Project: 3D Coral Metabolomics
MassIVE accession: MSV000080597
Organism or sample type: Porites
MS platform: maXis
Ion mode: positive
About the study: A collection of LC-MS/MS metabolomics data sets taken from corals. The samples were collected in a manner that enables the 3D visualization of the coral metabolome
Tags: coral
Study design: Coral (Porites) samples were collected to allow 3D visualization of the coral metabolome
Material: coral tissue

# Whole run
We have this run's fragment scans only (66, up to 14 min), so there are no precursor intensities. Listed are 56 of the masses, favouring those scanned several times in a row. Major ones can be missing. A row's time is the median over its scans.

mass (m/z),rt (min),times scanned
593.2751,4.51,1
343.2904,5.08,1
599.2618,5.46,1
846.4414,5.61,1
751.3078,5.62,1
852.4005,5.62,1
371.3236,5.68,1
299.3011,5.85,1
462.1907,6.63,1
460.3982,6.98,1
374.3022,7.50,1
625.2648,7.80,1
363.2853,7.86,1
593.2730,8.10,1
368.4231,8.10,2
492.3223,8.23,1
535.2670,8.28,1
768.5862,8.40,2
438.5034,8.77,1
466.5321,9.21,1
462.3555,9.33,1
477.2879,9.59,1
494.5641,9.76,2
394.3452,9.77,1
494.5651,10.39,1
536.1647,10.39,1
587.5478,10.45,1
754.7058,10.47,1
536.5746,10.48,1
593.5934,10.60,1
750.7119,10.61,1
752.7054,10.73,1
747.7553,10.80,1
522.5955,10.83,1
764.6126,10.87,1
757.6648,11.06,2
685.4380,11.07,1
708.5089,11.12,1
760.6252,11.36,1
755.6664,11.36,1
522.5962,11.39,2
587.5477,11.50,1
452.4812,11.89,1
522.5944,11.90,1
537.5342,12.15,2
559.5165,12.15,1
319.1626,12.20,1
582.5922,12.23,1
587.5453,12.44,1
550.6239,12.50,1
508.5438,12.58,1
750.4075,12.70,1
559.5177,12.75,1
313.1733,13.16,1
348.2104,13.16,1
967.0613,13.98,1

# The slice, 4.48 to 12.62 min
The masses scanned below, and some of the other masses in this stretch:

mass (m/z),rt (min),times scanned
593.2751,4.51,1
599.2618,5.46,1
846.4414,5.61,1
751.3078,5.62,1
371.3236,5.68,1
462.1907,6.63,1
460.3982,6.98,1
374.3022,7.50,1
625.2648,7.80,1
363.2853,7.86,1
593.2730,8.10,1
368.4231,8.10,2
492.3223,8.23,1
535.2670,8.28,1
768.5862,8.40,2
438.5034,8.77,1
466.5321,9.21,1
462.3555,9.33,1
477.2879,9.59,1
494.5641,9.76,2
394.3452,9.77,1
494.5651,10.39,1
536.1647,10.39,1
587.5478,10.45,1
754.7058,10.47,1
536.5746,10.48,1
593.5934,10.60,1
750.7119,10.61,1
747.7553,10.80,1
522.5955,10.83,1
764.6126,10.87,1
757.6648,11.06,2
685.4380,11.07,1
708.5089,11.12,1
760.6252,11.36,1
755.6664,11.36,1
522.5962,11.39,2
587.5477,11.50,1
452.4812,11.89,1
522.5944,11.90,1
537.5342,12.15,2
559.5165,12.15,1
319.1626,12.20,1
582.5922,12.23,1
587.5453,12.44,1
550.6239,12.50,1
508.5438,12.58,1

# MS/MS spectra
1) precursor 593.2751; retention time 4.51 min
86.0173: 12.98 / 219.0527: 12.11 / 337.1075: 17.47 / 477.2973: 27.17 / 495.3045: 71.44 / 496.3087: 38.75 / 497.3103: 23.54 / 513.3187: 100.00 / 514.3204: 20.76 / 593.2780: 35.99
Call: Ion formula probably C29H46NaO9S+. (p = 0.79).
Peak assignments:
- 337.1075 C15H22NaO5S+
- 477.2973 C26H46NaO4S+
- 495.3045 C29H44NaO5+ loss of H2O4S
- 513.3187 C29H46NaO6+ loss of SO3
- 593.2780 C29H46NaO9S+ precursor

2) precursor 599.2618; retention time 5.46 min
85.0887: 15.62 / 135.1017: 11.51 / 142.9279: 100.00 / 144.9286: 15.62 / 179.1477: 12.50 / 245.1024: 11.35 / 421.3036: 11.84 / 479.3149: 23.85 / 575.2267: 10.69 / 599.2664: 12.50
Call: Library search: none. Formula: undetermined.

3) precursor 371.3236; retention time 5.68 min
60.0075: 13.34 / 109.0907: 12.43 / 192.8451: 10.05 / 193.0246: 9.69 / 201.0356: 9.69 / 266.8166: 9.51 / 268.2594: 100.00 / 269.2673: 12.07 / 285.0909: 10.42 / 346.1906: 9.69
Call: Ion formula probably C21H43N2O3+. This scan alone may not settle the call. Much of the strong signal is not assigned to this ion.

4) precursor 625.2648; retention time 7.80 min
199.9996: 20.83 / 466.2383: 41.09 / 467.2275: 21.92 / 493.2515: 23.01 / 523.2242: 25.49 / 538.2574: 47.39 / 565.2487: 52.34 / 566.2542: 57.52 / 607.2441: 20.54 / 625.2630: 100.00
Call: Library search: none. Formula: undetermined.

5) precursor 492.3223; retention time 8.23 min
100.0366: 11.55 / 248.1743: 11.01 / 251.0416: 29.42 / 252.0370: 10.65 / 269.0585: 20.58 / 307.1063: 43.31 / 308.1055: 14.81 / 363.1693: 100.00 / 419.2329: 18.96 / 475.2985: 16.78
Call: Ion formula probably C30H42N3O3+. (p = 0.72).
Peak assignments:
- 248.1743 C14H22N3O+
- 307.1063 C18H15N2O3+
- 308.1055 C17H14N3O3+
- 363.1693 C22H23N2O3+
- 419.2329 C26H31N2O3+ loss of C4H11N
- 475.2985 C30H39N2O3+ loss of NH3

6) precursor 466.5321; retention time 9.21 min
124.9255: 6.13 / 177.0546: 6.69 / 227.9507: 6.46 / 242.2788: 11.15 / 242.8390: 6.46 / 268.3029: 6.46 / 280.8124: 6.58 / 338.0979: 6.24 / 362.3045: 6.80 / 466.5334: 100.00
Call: Ion formula probably C32H68N+. This scan alone may not settle the call.

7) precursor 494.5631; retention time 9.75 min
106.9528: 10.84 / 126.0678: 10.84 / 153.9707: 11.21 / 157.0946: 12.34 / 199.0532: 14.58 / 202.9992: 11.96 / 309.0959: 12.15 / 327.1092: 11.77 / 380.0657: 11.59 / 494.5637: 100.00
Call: Ion formula probably C34H72N+. This scan alone may not settle the call. Much of the strong signal is not assigned to this ion.

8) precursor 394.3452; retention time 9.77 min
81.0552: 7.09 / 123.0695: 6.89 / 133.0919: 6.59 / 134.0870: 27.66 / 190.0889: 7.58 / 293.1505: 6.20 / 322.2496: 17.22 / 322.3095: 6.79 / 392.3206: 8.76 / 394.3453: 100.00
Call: Composition C28H44N+; not identified further. This scan alone may not settle the call.

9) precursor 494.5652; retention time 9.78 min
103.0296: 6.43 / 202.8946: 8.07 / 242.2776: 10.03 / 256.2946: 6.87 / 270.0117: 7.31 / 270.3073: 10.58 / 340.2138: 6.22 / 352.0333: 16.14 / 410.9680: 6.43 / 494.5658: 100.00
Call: Ion formula probably C34H72N+. This scan alone may not settle the call.

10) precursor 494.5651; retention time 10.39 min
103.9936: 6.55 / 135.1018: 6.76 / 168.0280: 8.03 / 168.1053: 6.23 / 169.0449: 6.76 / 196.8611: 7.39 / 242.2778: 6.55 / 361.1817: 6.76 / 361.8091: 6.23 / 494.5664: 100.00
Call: Ion formula probably C34H72N+.

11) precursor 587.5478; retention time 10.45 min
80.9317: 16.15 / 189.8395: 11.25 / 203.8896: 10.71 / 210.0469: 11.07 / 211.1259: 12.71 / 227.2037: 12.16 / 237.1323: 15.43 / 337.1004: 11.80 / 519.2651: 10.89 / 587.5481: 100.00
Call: Composition C36H72N2NaO2+; not identified further. Another ion of the same compound would help confirm this. Much of the strong signal is not assigned to this ion.

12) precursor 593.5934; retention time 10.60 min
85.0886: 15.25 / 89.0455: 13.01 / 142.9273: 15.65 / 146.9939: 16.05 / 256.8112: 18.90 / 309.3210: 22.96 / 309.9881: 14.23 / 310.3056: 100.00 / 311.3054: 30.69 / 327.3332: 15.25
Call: Ion formula probably C38H77N2O2+. This scan alone may not settle the call. Much of the strong signal is not assigned to this ion.

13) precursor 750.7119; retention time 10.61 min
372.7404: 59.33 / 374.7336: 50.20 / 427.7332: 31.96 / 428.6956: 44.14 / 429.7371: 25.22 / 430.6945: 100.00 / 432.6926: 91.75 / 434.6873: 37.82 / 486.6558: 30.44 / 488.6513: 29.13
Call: Ion formula probably C51H92NO2+. Much of the strong signal is not assigned to this ion.

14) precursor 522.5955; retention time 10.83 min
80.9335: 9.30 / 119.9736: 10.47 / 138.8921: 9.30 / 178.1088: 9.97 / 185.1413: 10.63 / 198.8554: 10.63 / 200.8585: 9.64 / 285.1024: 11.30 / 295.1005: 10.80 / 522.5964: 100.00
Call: Ion formula probably C36H76N+. This scan alone may not settle the call.

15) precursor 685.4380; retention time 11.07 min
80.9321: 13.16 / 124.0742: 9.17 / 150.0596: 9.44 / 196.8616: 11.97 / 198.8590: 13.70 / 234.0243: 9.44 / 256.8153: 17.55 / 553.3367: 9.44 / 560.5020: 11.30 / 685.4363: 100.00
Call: Ion formula probably C42H63NaO4P+. Another ion of the same compound would help confirm this.

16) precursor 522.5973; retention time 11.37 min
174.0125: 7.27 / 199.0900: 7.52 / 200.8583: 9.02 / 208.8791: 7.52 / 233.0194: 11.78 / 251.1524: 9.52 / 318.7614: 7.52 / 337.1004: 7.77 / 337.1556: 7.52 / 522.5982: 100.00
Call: Ion formula probably C36H76N+.

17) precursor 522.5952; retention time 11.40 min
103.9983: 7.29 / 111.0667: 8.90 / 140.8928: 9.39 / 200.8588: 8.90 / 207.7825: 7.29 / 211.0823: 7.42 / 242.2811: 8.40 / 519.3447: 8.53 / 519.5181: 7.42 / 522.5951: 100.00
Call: Ion formula probably C36H76N+. This scan alone may not settle the call.

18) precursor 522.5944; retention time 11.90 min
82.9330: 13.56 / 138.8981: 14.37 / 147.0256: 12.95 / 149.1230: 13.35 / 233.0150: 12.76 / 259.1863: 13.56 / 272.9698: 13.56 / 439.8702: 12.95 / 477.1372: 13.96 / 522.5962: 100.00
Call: Ion formula probably C36H76N+. This scan alone may not settle the call. Much of the strong signal is not assigned to this ion.

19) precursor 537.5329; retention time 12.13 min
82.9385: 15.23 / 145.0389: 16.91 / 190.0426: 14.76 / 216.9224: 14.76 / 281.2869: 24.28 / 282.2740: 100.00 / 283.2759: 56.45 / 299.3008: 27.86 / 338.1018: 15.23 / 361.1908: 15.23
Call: Ion formula probably C34H69N2O2+. Much of the strong signal is not assigned to this ion.

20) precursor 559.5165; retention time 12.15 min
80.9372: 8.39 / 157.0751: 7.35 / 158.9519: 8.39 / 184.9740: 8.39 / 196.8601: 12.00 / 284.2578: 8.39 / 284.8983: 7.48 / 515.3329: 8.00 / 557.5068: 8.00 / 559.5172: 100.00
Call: Ion formula probably C34H68N2NaO2+. Another ion of the same compound would help confirm this.

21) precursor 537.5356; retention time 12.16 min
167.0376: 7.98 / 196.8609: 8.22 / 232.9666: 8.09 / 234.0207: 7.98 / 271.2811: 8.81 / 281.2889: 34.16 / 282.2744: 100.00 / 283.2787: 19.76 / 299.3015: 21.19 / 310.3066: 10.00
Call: Ion formula probably C34H69N2O2+. Much of the strong signal is not assigned to this ion.

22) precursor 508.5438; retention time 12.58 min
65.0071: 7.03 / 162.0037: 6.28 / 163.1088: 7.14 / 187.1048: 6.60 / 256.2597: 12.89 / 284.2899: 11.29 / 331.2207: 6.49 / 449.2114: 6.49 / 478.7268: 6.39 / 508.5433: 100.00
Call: Ion formula probably C34H70NO+. This scan alone may not settle the call.

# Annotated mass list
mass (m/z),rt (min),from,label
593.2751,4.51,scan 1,tentatively C29H46NaO9S+
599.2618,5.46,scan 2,unknown
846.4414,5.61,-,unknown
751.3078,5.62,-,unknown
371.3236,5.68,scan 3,tentatively C21H43N2O3+ (the spectrum may be mixed)
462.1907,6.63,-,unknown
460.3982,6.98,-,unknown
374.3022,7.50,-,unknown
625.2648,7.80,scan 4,unknown
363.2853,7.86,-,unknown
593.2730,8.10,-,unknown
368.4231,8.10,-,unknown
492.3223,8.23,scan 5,tentatively C30H42N3O3+
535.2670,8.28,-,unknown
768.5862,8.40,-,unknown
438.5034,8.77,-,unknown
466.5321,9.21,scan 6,tentatively C32H68N+
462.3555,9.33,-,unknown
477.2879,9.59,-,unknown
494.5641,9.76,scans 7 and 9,tentatively C34H72N+ (the spectrum may be mixed)
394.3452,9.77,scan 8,probably C28H44N+
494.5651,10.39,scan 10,tentatively C34H72N+
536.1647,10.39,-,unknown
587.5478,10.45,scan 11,probably C36H72N2NaO2+ (the spectrum may be mixed)
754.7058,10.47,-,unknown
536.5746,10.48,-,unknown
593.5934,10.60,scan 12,tentatively C38H77N2O2+ (the spectrum may be mixed)
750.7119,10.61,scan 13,tentatively C51H92NO2+ (the spectrum may be mixed)
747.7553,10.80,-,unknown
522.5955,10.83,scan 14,tentatively C36H76N+
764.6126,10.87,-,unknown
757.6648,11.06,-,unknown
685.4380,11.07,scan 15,tentatively C42H63NaO4P+
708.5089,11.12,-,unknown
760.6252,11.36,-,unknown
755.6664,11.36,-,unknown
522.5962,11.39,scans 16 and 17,tentatively C36H76N+
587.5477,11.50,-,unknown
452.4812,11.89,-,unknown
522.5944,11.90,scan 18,tentatively C36H76N+ (the spectrum may be mixed)
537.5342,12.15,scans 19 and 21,tentatively C34H69N2O2+ (the spectrum may be mixed)
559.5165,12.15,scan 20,tentatively C34H68N2NaO2+
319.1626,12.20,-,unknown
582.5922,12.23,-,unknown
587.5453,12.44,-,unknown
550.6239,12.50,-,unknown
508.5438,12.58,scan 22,tentatively C34H70NO+